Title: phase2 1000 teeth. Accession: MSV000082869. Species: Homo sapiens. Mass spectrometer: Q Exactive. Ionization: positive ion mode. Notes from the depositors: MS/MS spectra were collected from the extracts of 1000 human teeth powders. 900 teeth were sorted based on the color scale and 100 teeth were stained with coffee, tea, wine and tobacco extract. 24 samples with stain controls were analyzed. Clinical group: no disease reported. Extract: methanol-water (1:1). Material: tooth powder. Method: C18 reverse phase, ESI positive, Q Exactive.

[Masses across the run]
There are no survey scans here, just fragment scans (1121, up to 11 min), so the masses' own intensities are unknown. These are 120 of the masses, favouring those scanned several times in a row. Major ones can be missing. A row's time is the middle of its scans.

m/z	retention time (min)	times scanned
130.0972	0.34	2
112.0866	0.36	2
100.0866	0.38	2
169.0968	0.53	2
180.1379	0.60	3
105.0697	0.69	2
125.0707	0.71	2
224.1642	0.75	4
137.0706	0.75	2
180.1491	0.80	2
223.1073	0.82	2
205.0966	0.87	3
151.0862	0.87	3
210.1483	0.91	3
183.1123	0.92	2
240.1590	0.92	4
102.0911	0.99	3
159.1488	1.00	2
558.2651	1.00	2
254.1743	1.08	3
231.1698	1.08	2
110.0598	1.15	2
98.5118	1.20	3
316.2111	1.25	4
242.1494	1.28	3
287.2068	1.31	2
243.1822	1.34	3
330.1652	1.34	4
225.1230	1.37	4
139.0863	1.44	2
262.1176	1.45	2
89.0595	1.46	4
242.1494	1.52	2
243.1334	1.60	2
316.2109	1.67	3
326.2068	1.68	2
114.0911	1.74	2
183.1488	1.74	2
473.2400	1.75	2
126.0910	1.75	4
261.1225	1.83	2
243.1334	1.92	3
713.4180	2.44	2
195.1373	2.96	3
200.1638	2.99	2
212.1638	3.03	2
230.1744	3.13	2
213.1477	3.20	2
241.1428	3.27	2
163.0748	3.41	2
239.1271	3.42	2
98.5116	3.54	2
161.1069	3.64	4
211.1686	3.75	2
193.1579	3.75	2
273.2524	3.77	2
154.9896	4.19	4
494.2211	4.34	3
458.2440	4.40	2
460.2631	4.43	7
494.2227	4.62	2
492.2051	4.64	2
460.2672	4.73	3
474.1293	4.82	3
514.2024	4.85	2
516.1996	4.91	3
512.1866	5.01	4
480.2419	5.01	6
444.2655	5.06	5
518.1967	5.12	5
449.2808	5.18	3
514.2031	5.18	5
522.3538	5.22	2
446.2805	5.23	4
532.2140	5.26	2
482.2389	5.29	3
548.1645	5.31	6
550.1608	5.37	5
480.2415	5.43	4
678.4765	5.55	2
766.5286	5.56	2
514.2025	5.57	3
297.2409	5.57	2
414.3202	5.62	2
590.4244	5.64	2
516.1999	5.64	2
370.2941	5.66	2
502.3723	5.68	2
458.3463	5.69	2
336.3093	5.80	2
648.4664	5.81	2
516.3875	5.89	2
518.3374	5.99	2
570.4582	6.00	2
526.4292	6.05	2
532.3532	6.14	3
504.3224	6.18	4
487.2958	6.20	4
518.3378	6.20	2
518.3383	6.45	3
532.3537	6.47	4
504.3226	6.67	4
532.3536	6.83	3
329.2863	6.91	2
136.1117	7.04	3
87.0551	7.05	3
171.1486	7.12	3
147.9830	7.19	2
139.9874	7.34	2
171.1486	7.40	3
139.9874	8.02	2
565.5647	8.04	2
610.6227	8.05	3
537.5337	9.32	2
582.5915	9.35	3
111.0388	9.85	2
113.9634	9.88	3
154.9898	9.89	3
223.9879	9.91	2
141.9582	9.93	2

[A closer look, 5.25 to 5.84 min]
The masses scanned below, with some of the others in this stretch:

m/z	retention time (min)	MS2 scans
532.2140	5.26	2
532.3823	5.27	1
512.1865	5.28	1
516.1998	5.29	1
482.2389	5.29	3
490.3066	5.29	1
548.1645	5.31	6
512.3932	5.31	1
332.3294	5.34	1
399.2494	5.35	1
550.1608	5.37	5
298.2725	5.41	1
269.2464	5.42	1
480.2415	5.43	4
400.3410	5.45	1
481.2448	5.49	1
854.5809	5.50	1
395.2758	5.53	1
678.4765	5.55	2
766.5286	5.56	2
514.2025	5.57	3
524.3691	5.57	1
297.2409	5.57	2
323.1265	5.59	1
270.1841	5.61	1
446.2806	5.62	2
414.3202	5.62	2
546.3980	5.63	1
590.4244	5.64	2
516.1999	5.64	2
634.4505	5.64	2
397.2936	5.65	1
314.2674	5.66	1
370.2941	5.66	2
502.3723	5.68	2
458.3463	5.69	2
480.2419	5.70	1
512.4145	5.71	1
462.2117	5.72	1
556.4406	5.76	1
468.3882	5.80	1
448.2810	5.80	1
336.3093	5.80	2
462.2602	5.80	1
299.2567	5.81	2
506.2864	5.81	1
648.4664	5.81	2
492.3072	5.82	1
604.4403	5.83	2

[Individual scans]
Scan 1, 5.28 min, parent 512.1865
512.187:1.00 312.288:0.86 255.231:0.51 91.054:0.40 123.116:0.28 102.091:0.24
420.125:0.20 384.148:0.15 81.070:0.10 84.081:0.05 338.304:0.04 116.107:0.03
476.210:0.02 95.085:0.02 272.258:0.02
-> Low-mass fragments fit 123.116 C9H15+, 102.091 C5H12NO+, 91.054 C7H7+, 84.081 C5H10N+, 81.070 C6H9+.

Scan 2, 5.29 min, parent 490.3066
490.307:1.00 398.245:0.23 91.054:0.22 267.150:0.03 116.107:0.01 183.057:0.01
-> Low-mass fragments fit 116.107 C6H14NO+, 91.054 C7H7+. Ranked ion formulas (unconfirmed): C28H45NO4P+, score 0.37.

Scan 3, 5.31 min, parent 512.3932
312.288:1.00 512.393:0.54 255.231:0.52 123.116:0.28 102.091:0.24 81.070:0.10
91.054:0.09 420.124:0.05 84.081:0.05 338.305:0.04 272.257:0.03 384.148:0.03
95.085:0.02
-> Best ion formula, uncertain: C29H54NO6+. Confidence 0.77.
Fragment ions: 512.393 precursor; 338.305 C21H40NO2+; 312.288 C19H38NO2+; 255.231 C16H31O2+; 123.116 C9H15+; 102.091 C5H12NO+; 91.054 C7H7+; 84.081 C5H10N+; 81.070 C6H9+

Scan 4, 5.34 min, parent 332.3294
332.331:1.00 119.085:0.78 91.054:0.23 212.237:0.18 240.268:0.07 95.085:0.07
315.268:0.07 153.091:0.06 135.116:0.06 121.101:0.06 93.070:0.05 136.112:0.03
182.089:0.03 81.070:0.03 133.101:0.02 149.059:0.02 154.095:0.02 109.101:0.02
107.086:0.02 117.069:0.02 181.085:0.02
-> Tentatively dodecyl-[(4-ethylphenyl)methyl]-dimethylazanium, CCCCCCCCCCCC[N+](C)(C)Cc1ccc(CC)cc1 or a related isomer (C23H42N, [M]+). Confidence 0.66. Likely class: Benzene and substituted derivatives.
Fragment ions: 332.331 precursor; 240.268 C16H34N+ loss of C7H8; 212.237 C14H30N+; 135.116 C10H15+; 121.101 C9H13+; 119.085 C9H11+; 95.085 C7H11+; 93.070 C7H9+; 91.054 C7H7+

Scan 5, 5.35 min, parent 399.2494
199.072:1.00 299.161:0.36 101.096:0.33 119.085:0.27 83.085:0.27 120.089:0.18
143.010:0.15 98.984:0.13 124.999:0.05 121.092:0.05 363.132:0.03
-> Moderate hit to Tri(butoxyethyl)phosphate, CCCCOCCOP(=O)(OCCOCCCC)OCCOCCCC; C18H39O7P as [M+H]+. The formula is firmer than the structure. Compound class: Organic acids and derivatives / Organic phosphoric acids and derivatives.
Fragment ions: 299.161 C12H28O6P+; 199.072 C6H16O5P+; 143.010 C2H8O5P+; 124.999 C2H6O4P+; 101.096 C6H13O+; 98.984 H4O4P+; 83.085 C6H11+

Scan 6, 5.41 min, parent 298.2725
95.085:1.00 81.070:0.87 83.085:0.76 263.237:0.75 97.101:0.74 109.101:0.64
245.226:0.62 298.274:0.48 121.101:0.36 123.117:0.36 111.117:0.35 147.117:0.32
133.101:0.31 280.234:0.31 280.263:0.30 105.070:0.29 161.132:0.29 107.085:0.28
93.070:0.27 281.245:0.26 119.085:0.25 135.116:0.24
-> Ion formula C18H36NO2+; adduct and structure open. Confidence 1.00. Likely class: Fatty Acyls.
Fragment ions: 298.274 precursor; 281.245 C18H33O2+ loss of NH3; 280.263 C18H34NO+ loss of H2O; 263.237 C18H31O+ loss of H2O + NH3; 245.226 C18H29+ loss of 2 H2O + NH3; 161.132 C12H17+; 147.117 C11H15+; 135.116 C10H15+; 133.101 C10H13+; 123.117 C9H15+; 121.101 C9H13+; 119.085 C9H11+; 111.117 C8H15+; 109.101 C8H13+; 107.085 C8H11+; 105.070 C8H9+; 97.101 C7H13+; 95.085 C7H11+; 93.070 C7H9+; 83.085 C6H11+; 81.070 C6H9+

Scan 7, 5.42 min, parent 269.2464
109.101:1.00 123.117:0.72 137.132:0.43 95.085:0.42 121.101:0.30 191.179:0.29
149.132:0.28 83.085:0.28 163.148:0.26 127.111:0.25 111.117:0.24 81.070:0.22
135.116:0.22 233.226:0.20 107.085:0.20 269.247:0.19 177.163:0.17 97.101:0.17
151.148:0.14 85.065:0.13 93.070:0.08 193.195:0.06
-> Likely formula C17H32O2 ([M+H]+, ion C17H33O2+). Confidence 0.83.
Fragment ions: 269.247 precursor; 233.226 C17H29+ loss of 2 H2O; 193.195 C14H25+ loss of C3H8O2; 191.179 C14H23+; 151.148 C11H19+; 137.132 C10H17+; 135.116 C10H15+; 127.111 C8H15O+; 123.117 C9H15+; 121.101 C9H13+; 111.117 C8H15+; 109.101 C8H13+; 107.085 C8H11+; 97.101 C7H13+; 95.085 C7H11+; 93.070 C7H9+; 85.065 C5H9O+; 83.085 C6H11+; 81.070 C6H9+

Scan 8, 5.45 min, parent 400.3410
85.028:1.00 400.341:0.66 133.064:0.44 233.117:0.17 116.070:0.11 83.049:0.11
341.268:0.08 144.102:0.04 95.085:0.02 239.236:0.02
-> Level 3: CAR 16:0 | C23H45NO4 | [M+H]+.
Fragment ions: 400.341 precursor; 341.268 C20H37O4+ loss of C3H9N; 133.064 C9H9O+; 116.070 C5H10NO2+; 85.028 C4H5O2+; 83.049 C5H7O+

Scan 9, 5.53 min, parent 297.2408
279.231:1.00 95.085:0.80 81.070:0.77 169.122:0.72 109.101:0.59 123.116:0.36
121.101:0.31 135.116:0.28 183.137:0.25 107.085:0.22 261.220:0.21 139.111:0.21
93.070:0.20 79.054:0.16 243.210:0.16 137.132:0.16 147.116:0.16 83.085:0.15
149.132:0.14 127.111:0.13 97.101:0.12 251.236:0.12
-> Ion formula C18H33O3+; adduct and structure open. Confidence 1.00.
Fragment ions: 279.231 C18H31O2+ loss of H2O; 261.220 C18H29O+ loss of 2 H2O; 251.236 C17H31O+ loss of CH2O2; 243.210 C18H27+ loss of 3 H2O; 183.137 C11H19O2+; 169.122 C10H17O2+; 149.132 C11H17+; 147.116 C11H15+; 139.111 C9H15O+; 137.132 C10H17+; 135.116 C10H15+; 127.111 C8H15O+; 123.116 C9H15+; 121.101 C9H13+; 109.101 C8H13+; 107.085 C8H11+; 97.101 C7H13+; 95.085 C7H11+; 93.070 C7H9+; 83.085 C6H11+; 81.070 C6H9+; 79.054 C6H7+

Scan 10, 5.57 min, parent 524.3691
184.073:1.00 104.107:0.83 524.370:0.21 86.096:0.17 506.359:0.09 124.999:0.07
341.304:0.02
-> LPC 18:0, C26H54NO7P, [M+H]+; lysophosphatidylcholine by its class-specific fragments.
Fragment ions: 524.370 precursor; 506.359 C26H53NO6P+ loss of H2O; 184.073 C5H15NO4P+; 124.999 C2H6O4P+; 104.107 C5H14NO+; 86.096 C5H12N+

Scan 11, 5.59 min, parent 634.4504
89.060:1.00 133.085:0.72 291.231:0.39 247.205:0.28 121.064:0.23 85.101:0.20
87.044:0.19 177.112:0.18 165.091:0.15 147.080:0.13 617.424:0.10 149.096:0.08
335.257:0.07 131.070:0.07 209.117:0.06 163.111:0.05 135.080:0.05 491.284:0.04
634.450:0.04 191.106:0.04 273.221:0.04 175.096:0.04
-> Putatively Nonoxynol-9 (C33H60O10, [M+NH4]+): CCCCCCCCCc1ccc(OCCOCCOCCOCCOCCOCCOCCOCCOCCO)cc1.
Fragment ions: 634.450 precursor; 617.424 C33H61O10+ loss of NH3; 491.284 C24H43O10+; 335.257 C21H35O3+; 291.231 C19H31O2+; 273.221 C19H29O+; 247.205 C17H27O+; 209.117 C12H17O3+; 191.106 C12H15O2+; 177.112 C8H17O4+; 175.096 C8H15O4+; 165.091 C10H13O2+; 163.111 C11H15O+; 149.096 C10H13O+; 147.080 C10H11O+; 135.080 C9H11O+; 133.085 C6H13O3+; 131.070 C6H11O3+; 121.064 C8H9O+; 89.060 C4H9O2+; 87.044 C4H7O2+; 85.101 C6H13+

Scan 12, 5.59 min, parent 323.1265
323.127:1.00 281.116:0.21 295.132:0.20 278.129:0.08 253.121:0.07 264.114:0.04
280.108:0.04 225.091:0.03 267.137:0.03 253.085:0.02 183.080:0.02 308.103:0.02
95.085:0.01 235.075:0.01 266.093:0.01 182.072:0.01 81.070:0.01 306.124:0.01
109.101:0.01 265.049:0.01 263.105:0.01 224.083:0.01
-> Ion formula C20H19O4+; adduct and structure open. Confidence 0.99.
Fragment ions: 323.127 precursor; 295.132 C19H19O3+ loss of CO; 281.116 C18H17O3+ loss of C2H2O; 280.108 C18H16O3+•; 278.129 C19H18O2+•; 267.137 C18H19O2+ loss of C2O2; 265.049 C16H9O4+ loss of C4H10; 264.114 C18H16O2+•; 263.105 C18H15O2+ loss of C2H4O2; 253.121 C17H17O2+ loss of C3H2O2; 253.085 C16H13O3+ loss of C4H6O; 235.075 C16H11O2+ loss of C4H8O2; 225.091 C15H13O2+ loss of C5H6O2; 183.080 C13H11O+; 109.101 C8H13+; 95.085 C7H11+; 81.070 C6H9+

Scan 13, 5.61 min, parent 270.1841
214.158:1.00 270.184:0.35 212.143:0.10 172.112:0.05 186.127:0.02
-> Likely formula C18H23NO ([M+H]+, ion C18H24NO+). Confidence 0.88. Likely class: Indoles and derivatives.
Fragment ions: 270.184 precursor; 214.158 C15H20N+ loss of C3H4O; 212.143 C15H18N+ loss of C3H6O; 172.112 C12H14N+ loss of C6H10O

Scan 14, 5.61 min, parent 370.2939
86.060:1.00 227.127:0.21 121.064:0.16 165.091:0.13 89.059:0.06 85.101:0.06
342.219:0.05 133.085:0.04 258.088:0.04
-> Ion formula C21H40NO4+; adduct and structure open. Confidence 0.99.
Fragment ions: 227.127 C12H19O4+; 165.091 C10H13O2+; 121.064 C8H9O+; 86.060 C4H8NO+; 85.101 C6H13+

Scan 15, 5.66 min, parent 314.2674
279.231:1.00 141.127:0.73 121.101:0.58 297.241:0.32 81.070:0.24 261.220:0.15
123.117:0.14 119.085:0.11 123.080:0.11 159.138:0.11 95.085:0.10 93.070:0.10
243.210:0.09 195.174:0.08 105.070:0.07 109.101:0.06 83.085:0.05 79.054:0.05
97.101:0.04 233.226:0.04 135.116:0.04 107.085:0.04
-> Ion formula C18H36NO3+; adduct and structure open. Confidence 0.99.
Fragment ions: 297.241 C18H33O3+ loss of NH3; 279.231 C18H31O2+ loss of H2O + NH3; 261.220 C18H29O+ loss of 2 H2O + NH3; 243.210 C18H27+; 233.226 C17H29+; 195.174 C13H23O+; 159.138 C9H19O2+; 141.127 C9H17O+; 135.116 C10H15+; 123.117 C9H15+; 123.080 C8H11O+; 121.101 C9H13+; 119.085 C9H11+; 109.101 C8H13+; 107.085 C8H11+; 105.070 C8H9+; 97.101 C7H13+; 95.085 C7H11+; 93.070 C7H9+; 83.085 C6H11+; 81.070 C6H9+; 79.054 C6H7+

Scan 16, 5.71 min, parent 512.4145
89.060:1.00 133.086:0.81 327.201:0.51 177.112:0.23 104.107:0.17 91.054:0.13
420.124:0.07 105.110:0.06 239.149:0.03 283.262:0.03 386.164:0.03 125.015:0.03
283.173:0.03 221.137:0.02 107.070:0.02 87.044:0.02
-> Likely formula C26H54O8 ([M+NH4]+, ion C26H58NO8+). Confidence 0.94. Likely class: Organooxygen compounds.
Fragment ions: 327.201 C14H31O8+; 177.112 C8H17O4+; 133.086 C6H13O3+; 91.054 C7H7+; 89.060 C4H9O2+

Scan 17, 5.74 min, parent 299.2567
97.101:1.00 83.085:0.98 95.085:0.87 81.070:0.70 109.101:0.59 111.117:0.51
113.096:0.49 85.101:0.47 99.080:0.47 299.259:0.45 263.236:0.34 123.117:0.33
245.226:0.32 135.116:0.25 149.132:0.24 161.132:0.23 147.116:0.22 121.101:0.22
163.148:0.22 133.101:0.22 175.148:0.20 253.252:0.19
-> Ion formula C18H35O3+; adduct and structure open. Confidence 1.00.
Fragment ions: 299.259 precursor; 263.236 C18H31O+ loss of 2 H2O; 253.252 C17H33O+ loss of CH2O2; 245.226 C18H29+ loss of 3 H2O; 163.148 C12H19+; 161.132 C12H17+; 149.132 C11H17+; 147.116 C11H15+; 135.116 C10H15+; 133.101 C10H13+; 123.117 C9H15+; 121.101 C9H13+; 113.096 C7H13O+; 111.117 C8H15+; 109.101 C8H13+; 99.080 C6H11O+; 97.101 C7H13+; 95.085 C7H11+; 85.101 C6H13+; 83.085 C6H11+; 81.070 C6H9+

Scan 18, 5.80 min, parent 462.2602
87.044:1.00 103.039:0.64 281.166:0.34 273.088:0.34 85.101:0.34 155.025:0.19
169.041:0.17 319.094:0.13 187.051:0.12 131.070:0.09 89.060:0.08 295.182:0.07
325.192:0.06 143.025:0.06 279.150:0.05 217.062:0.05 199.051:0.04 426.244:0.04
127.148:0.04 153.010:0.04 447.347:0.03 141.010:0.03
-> Best ion formula, uncertain: C23H41ClNO6+. Confidence 0.56.
Fragment ions: 325.192 C19H30ClO2+; 319.094 C14H20ClO6+; 295.182 C18H28ClO+; 281.166 C17H26ClO+; 273.088 C13H18ClO4+; 217.062 C10H14ClO3+; 199.051 C10H12ClO2+; 187.051 C9H12ClO2+; 169.041 C9H10ClO+; 155.025 C8H8ClO+; 143.025 C7H8ClO+; 131.070 C6H11O3+; 127.148 C9H19+; 103.039 C4H7O3+; 87.044 C4H7O2+; 85.101 C6H13+
Candidates for C23H37ClO6 [M+NH4]+, with the chance of each: CCCCCCC(C)(C)c1ccc(OCCOCCOCCOCC(=O)O)c(Cl)c1 (in silico): 0.11; not listed: 0.89

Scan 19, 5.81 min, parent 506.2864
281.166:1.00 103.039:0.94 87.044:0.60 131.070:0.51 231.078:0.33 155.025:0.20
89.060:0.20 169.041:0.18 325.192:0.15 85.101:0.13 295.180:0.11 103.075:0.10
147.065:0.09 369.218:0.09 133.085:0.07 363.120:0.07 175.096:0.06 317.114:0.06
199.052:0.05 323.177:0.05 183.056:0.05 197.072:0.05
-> Low-mass fragments fit 131.070 C6H11O3+, 103.039 C4H7O3+, 89.060 C4H9O2+, 87.044 C4H7O2+, 85.101 C6H13+. Ranked ion formulas (unconfirmed): C24H45NO8P+, score 0.43.

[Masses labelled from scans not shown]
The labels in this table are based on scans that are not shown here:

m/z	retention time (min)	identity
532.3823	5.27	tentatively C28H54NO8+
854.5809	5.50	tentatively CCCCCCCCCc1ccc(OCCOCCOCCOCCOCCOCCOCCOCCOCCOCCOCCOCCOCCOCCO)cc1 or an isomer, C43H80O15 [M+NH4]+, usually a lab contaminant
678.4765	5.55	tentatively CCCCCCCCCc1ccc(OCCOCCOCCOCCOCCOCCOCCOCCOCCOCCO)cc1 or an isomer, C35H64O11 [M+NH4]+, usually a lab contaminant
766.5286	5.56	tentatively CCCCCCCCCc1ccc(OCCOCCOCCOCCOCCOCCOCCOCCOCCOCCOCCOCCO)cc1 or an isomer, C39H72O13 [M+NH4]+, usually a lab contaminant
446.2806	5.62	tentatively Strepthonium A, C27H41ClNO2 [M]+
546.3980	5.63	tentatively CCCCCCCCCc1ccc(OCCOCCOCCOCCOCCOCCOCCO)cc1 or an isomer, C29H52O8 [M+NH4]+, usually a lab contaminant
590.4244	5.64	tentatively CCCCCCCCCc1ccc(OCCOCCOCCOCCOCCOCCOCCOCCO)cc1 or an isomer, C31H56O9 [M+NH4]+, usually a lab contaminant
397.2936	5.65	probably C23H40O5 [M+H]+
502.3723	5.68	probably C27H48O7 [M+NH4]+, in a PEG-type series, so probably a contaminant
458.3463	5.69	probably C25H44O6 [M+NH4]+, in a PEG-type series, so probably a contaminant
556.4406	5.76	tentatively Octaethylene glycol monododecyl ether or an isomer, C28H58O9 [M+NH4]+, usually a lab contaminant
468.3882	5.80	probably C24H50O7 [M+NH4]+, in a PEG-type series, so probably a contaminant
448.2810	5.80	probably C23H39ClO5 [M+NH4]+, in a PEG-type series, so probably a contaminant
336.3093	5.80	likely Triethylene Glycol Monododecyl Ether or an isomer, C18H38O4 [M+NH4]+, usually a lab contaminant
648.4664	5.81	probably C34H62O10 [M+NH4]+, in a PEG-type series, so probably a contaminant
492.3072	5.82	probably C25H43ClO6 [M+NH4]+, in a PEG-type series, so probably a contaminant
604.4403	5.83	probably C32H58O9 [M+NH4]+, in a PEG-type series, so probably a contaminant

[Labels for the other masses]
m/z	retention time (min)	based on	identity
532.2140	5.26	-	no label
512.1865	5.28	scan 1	no label
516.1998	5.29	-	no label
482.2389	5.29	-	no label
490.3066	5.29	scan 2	no label
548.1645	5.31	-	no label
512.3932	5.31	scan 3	tentatively C29H54NO6+
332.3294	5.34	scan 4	tentatively dodecyl-[(4-ethylphenyl)methyl]-dimethylazanium or an isomer, C23H42N [M]+, usually a lab contaminant
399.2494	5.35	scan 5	tentatively Tri(butoxyethyl)phosphate or an isomer, C18H39O7P [M+H]+, usually a lab contaminant
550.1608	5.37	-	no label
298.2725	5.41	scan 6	C18H36NO2+
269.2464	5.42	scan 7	probably C17H32O2 [M+H]+
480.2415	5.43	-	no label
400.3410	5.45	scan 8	CAR 16:0, C23H45NO4 [M+H]+
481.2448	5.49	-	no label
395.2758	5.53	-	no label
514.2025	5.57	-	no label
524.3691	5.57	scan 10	LPC 18:0, C26H54NO7P [M+H]+
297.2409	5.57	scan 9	C18H33O3+
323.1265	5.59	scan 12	C20H19O4+
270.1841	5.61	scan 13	probably C18H23NO [M+H]+
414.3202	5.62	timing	probably [M+NH4]+ of the molecule that gives 397.2936 (C23H40O5)
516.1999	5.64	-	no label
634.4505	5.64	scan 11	putatively Nonoxynol-9, C33H60O10 [M+NH4]+, usually a lab contaminant
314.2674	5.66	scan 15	C18H36NO3+
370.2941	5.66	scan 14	C21H40NO4+, in a PEG-type series, so probably a contaminant
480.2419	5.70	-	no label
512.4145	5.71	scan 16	probably C26H54O8 [M+NH4]+, in a PEG-type series, so probably a contaminant
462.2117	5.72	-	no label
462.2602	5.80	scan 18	tentatively C23H41ClNO6+
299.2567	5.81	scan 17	C18H35O3+
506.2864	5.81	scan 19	no label

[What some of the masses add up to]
- At 5.65 min, 2 masses probably come from one molecule, C23H40O5: 397.2936 [M+H]+ and 414.3202 [M+NH4]+.